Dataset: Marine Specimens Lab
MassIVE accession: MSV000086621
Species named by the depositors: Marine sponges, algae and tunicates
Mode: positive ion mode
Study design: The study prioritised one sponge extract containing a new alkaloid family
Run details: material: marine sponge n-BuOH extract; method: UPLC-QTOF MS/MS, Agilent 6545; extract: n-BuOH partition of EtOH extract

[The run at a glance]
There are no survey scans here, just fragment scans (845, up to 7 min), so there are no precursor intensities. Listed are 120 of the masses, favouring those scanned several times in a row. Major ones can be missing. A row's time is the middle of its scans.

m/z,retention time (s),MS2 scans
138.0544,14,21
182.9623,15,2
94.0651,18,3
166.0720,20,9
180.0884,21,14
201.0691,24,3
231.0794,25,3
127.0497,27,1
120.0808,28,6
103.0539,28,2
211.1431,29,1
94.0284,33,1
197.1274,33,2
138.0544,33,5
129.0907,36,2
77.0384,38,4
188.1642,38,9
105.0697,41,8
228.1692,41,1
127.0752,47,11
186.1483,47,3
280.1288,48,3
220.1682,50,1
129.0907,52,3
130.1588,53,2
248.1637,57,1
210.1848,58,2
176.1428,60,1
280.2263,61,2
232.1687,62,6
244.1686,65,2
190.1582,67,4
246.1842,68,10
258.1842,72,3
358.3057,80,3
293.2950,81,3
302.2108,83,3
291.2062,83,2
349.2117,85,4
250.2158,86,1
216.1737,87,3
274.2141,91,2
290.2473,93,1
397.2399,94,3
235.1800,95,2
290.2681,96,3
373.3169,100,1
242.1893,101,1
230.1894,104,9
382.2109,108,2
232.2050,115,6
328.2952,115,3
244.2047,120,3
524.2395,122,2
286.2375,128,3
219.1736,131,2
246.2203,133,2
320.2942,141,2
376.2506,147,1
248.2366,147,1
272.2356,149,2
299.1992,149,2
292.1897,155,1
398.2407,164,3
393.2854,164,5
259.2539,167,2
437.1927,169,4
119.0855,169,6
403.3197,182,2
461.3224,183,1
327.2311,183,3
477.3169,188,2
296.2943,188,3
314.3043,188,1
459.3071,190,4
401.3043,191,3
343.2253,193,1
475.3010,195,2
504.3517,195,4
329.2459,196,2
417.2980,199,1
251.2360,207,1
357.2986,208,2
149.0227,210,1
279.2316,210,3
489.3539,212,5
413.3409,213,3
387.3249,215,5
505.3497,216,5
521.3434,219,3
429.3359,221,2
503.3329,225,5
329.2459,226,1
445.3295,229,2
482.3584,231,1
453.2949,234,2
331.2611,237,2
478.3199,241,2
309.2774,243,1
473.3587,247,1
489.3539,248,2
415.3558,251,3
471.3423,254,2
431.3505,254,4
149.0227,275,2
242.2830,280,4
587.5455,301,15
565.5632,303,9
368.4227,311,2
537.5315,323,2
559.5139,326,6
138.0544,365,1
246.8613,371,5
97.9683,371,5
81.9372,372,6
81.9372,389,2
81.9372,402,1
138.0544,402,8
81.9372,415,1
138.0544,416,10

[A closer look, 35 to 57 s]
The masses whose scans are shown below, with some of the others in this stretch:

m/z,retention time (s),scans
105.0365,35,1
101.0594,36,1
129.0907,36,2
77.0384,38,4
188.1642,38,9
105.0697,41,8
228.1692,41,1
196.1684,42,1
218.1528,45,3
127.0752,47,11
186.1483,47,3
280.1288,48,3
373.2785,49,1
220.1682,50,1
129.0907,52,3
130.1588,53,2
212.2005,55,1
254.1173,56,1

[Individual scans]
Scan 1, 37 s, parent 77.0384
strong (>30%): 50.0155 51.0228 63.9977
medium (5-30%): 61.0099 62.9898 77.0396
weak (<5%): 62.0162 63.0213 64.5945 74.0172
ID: Ion formula probably C6H5+. This scan alone may not settle the call. Some main peaks are unassigned, so the spectrum may be mixed.

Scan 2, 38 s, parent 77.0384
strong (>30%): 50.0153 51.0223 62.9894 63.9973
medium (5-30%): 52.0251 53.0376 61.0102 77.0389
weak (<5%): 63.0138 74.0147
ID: Ion formula probably C6H5+. This scan alone may not settle the call. Some main peaks are unassigned, so the spectrum may be mixed.

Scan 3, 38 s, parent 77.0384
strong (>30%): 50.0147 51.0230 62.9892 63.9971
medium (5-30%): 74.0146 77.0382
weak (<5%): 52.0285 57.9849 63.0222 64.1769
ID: Ion formula probably C6H5+. This scan alone may not settle the call. Some main peaks are unassigned, so the spectrum may be mixed.

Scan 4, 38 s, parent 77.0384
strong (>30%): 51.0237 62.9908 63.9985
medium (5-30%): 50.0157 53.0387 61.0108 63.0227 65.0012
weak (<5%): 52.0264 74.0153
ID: Ion formula probably C6H5+. This scan alone may not settle the call. Some main peaks are unassigned, so the spectrum may be mixed.

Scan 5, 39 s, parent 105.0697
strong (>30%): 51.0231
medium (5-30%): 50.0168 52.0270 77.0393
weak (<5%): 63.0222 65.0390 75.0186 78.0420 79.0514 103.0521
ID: Composition C8H9+; not identified further. Estimated probability 1.00.
Peaks: 51.0231: C4H3+ loss of C4H6 | 77.0393: C6H5+ loss of C2H4

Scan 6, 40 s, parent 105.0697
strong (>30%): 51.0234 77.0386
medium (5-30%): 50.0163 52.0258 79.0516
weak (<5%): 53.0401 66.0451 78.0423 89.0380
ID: Composition C8H9+; not identified further. Estimated probability 1.00.
Peaks: 51.0234: C4H3+ loss of C4H6 | 77.0386: C6H5+ loss of C2H4

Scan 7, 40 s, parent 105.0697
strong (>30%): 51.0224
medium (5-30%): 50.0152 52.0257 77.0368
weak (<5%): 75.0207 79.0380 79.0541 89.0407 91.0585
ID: Composition C8H9+; not identified further. Estimated probability 1.00.
Peaks: 51.0224: C4H3+ loss of C4H6 | 79.0541: C6H7+ loss of C2H2

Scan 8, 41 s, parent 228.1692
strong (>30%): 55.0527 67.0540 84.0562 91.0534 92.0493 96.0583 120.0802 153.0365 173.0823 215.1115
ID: Fragments with one fitting formula: 55.0527 C4H7+. Formula candidates: C11H22N3O2+ 0.18. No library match.

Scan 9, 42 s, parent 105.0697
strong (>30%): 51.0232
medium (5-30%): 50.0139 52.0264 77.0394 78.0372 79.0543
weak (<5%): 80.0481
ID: Composition C8H9+; not identified further. Estimated probability 1.00.
Peaks: 51.0232: C4H3+ loss of C4H6 | 77.0394: C6H5+ loss of C2H4 | 79.0543: C6H7+ loss of C2H2

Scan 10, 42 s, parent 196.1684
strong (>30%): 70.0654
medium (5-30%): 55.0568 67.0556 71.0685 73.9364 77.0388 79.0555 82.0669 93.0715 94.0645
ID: C12H22NO+; most likely C12H21NO as [M+H]+. No structure assigned. Estimated probability 0.83.
Peaks: 67.0556: C5H7+ | 70.0654: C4H8N+ | 77.0388: C6H5+ | 79.0555: C6H7+ | 94.0645: C6H8N+

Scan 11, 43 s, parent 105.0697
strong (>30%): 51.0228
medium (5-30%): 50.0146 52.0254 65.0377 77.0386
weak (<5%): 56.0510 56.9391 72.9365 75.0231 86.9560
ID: Composition C8H9+; not identified further. Estimated probability 1.00.
Peaks: 51.0228: C4H3+ loss of C4H6 | 65.0377: C5H5+ loss of C3H4 | 77.0386: C6H5+ loss of C2H4

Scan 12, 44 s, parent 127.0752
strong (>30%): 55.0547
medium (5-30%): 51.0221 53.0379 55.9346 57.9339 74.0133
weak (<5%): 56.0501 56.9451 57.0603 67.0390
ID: Composition C7H11O2+; not identified further. Estimated probability 0.99.
Candidates for C7H10O2 [M+H]+, with the chance of each: ethenyl 3-methylbut-2-enoate, C=COC(=O)C=C(C)C: 0.09 | 2-methylprop-1-enyl prop-2-enoate, C=CC(=O)OC=C(C)C: 0.05 | something else: 0.86
Peaks: 51.0221: C4H3+ loss of C3H8O2 | 53.0379: C4H5+ loss of C3H6O2 | 55.0547: C4H7+ loss of C3H4O2

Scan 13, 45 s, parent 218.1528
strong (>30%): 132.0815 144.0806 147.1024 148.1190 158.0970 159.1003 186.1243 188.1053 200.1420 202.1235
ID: Composition C14H20NO+; not identified further. Some main peaks are unassigned, so the spectrum may be mixed.

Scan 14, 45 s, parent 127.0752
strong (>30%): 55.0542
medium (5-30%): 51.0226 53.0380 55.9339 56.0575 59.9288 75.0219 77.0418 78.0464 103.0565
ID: Composition C7H11O2+; not identified further. Estimated probability 0.99.
Candidates for C7H10O2 [M+H]+, with the chance of each: ethenyl 3-methylbut-2-enoate, C=COC(=O)C=C(C)C: 0.09 | 2-methylprop-1-enyl prop-2-enoate, C=CC(=O)OC=C(C)C: 0.05 | something else: 0.86
Peaks: 51.0226: C4H3+ loss of C3H8O2 | 53.0380: C4H5+ loss of C3H6O2 | 55.0542: C4H7+ loss of C3H4O2

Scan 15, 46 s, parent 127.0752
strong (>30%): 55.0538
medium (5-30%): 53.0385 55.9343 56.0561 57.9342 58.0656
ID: Composition C7H11O2+; not identified further. Estimated probability 0.99.
Candidates for C7H10O2 [M+H]+, with the chance of each: ethenyl 3-methylbut-2-enoate, C=COC(=O)C=C(C)C: 0.10 | 2-methylprop-1-enyl prop-2-enoate, C=CC(=O)OC=C(C)C: 0.05 | something else: 0.85
Peaks: 53.0385: C4H5+ loss of C3H6O2 | 55.0538: C4H7+ loss of C3H4O2

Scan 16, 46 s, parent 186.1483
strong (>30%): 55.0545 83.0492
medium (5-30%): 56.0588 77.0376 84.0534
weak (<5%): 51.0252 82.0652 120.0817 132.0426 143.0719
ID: Composition C10H20NO2+; not identified further. Estimated probability 1.00.
Peaks: 55.0545: C4H7+ | 77.0376: C6H5+ | 83.0492: C5H7O+

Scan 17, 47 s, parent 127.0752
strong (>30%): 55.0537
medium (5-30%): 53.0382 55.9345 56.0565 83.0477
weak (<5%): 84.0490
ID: Composition C7H11O2+; not identified further. Estimated probability 0.99.
Peaks: 53.0382: C4H5+ loss of C3H6O2 | 55.0537: C4H7+ loss of C3H4O2 | 83.0477: C5H7O+ loss of C2H4O

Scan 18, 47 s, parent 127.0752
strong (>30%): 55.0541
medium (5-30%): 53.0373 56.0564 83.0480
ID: Composition C7H11O2+; not identified further. Estimated probability 0.99.
Candidates, with the chance of each: ethenyl 3-methylbut-2-enoate, C=COC(=O)C=C(C)C as [M+H]+: 0.13 | ethenyl 2-methylbut-2-enoate, C=COC(=O)C(C)=CC as [M+H]+: 0.05 | 1-hydroxyethyl 2-methylbut-2-enoate, CC=C(C)C(=O)OC(C)O as [M+H-H2O]+: 0.04 | 2-hydroxyethyl 2-methylbut-2-enoate, CC=C(C)C(=O)OCCO as [M+H-H2O]+: 0.03 | something else: 0.75
Peaks: 53.0373: C4H5+ loss of C3H6O2 | 55.0541: C4H7+ loss of C3H4O2 | 83.0480: C5H7O+ loss of C2H4O

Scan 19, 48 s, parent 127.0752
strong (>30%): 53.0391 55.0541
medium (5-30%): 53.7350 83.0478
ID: Composition C7H11O2+; not identified further. Estimated probability 0.99.
Candidates, with the chance of each: ethenyl 3-methylbut-2-enoate, C=COC(=O)C=C(C)C as [M+H]+: 0.13 | ethenyl 2-methylbut-2-enoate, C=COC(=O)C(C)=CC as [M+H]+: 0.05 | 1-hydroxyethyl 2-methylbut-2-enoate, CC=C(C)C(=O)OC(C)O as [M+H-H2O]+: 0.04 | 2-hydroxyethyl 2-methylbut-2-enoate, CC=C(C)C(=O)OCCO as [M+H-H2O]+: 0.03 | something else: 0.75
Peaks: 53.0391: C4H5+ loss of C3H6O2 | 55.0541: C4H7+ loss of C3H4O2 | 83.0478: C5H7O+ loss of C2H4O

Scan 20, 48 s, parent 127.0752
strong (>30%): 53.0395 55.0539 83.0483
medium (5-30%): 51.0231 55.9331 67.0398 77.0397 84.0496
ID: Composition C7H11O2+; not identified further. Estimated probability 0.99.
Peaks: 51.0231: C4H3+ loss of C3H8O2 | 53.0395: C4H5+ loss of C3H6O2 | 55.0539: C4H7+ loss of C3H4O2 | 77.0397: C6H5+ | 83.0483: C5H7O+ loss of C2H4O

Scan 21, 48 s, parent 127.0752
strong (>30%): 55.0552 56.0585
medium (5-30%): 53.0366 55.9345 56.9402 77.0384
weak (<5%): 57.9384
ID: Composition C7H11O2+; not identified further. Estimated probability 0.99.
Candidates for C7H10O2 [M+H]+, with the chance of each: ethenyl 3-methylbut-2-enoate, C=COC(=O)C=C(C)C: 0.10 | 2-methylprop-1-enyl prop-2-enoate, C=CC(=O)OC=C(C)C: 0.05 | something else: 0.85
Peaks: 55.0552: C4H7+ loss of C3H4O2 | 77.0384: C6H5+

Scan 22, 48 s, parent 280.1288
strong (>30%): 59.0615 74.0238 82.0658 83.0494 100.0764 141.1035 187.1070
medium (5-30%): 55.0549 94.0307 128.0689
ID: [M+H]+ of C13H17N3O4; best candidate, uncertain: Manzacidin D, CN1C=NC(C(=O)O)CC1(C)COC(=O)c1ccc[nH]1. Estimated probability 0.56.
Candidates for C13H17N3O4 [M+H]+, with the chance of each: Manzacidin D, CN1C=NC(C(=O)O)CC1(C)COC(=O)c1ccc[nH]1: 0.56 | something else: 0.44
Peaks: 55.0549: C4H7+ | 59.0615: C2H7N2+ | 74.0238: C2H4NO2+ | 82.0658: C5H8N+ | 83.0494: C5H7O+ | 100.0764: C5H10NO+ | 141.1035: C7H13N2O+ | 187.1070: C8H15N2O3+ loss of C5H3NO

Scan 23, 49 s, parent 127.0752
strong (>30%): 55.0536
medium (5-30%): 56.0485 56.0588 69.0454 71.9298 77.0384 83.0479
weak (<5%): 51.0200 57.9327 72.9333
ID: Composition C7H11O2+; not identified further. Estimated probability 0.99.
Candidates for C7H10O2 [M+H]+, with the chance of each: ethenyl 3-methylbut-2-enoate, C=COC(=O)C=C(C)C: 0.09 | 2-methylprop-1-enyl prop-2-enoate, C=CC(=O)OC=C(C)C: 0.05 | something else: 0.86
Peaks: 55.0536: C4H7+ loss of C3H4O2 | 77.0384: C6H5+ | 83.0479: C5H7O+ loss of C2H4O

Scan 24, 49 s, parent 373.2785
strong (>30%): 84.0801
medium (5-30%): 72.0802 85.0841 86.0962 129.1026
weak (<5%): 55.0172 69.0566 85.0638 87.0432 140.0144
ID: [M+H]+ of C18H36N4O4; a weak lead is Leu-Lys-Leu, CC(C)CC(N)C(=O)NC(CCCCN)C(=O)NC(CC(C)C)C(=O)O or something close to it. Estimated probability 0.52.
Peaks: 72.0802: C4H10N+ | 84.0801: C5H10N+ | 86.0962: C5H12N+ | 129.1026: C6H13N2O+

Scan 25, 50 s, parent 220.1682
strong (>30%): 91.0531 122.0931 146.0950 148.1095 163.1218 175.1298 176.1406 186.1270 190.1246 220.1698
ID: Ion formula probably C14H22NO+. Some main peaks are unassigned, so the spectrum may be mixed.

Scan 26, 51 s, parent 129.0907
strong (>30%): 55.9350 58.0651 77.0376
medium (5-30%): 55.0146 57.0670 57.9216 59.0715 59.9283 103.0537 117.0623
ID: C7H13O2+; most likely C7H12O2 as [M+H]+. No structure assigned. Some main peaks are unassigned, so the spectrum may be mixed.

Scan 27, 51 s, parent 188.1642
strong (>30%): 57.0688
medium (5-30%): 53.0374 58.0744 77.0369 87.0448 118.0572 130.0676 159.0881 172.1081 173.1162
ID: Ion formula probably C10H22NO2+. Estimated probability 0.87.
Peaks: 53.0374: C4H5+ | 57.0688: C4H9+ | 87.0448: C4H7O2+

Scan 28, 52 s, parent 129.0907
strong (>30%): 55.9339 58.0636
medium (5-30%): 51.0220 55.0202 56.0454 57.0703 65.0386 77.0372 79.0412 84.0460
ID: Ion formula probably C7H13O2+. Some main peaks are unassigned, so the spectrum may be mixed.

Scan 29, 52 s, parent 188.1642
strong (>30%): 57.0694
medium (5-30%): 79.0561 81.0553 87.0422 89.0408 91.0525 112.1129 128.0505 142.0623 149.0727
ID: C10H22NO2+; most likely C10H21NO2 as [M+H]+. No structure assigned. Estimated probability 0.90.
Peaks: 57.0694: C4H9+ | 112.1129: C7H14N+ loss of C3H8O2

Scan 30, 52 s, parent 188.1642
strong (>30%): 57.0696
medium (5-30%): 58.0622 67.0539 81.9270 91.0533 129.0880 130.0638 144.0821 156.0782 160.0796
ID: Ion formula probably C10H22NO2+. Estimated probability 0.84.
Peaks: 57.0696: C4H9+ | 67.0539: C5H7+ | 91.0533: C7H7+

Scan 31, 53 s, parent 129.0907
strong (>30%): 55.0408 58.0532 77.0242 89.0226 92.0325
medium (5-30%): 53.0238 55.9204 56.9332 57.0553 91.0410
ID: C7H13O2+; most likely C7H12O2 as [M+H]+. No structure assigned. Some main peaks are unassigned, so the spectrum may be mixed.

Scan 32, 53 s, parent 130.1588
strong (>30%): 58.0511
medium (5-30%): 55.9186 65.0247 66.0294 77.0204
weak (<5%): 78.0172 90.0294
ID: Ion formula probably C8H20N+. Some main peaks are unassigned, so the spectrum may be mixed.

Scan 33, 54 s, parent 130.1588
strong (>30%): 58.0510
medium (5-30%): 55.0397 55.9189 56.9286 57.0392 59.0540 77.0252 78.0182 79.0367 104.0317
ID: Ion formula probably C8H20N+. Some main peaks are unassigned, so the spectrum may be mixed.

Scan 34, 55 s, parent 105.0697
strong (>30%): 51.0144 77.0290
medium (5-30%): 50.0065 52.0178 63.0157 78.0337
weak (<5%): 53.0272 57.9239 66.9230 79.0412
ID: Ion formula probably C8H9+. Some main peaks are unassigned, so the spectrum may be mixed.

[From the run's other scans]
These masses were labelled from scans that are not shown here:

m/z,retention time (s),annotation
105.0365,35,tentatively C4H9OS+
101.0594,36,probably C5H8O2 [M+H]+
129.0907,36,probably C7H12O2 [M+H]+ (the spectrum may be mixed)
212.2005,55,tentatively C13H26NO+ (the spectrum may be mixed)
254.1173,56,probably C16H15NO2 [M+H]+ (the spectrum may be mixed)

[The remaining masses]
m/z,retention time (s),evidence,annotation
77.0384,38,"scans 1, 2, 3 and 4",tentatively C6H5+ (the spectrum may be mixed)
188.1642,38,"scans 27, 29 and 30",probably C10H21NO2 [M+H]+
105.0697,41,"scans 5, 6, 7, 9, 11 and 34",C8H9+
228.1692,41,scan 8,no label
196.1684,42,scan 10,probably C12H21NO [M+H]+
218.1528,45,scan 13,probably C14H20NO+ (the spectrum may be mixed)
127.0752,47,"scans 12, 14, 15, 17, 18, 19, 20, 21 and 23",C7H11O2+
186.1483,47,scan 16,C10H20NO2+
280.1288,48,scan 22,"tentatively Manzacidin D, C13H17N3O4 [M+H]+"
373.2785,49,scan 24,"tentatively Leu-Lys-Leu or an isomer, C18H36N4O4 [M+H]+"
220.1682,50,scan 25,tentatively C14H22NO+ (the spectrum may be mixed)
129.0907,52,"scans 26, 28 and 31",probably C7H12O2 [M+H]+ (the spectrum may be mixed)
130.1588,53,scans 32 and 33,tentatively C8H20N+ (the spectrum may be mixed)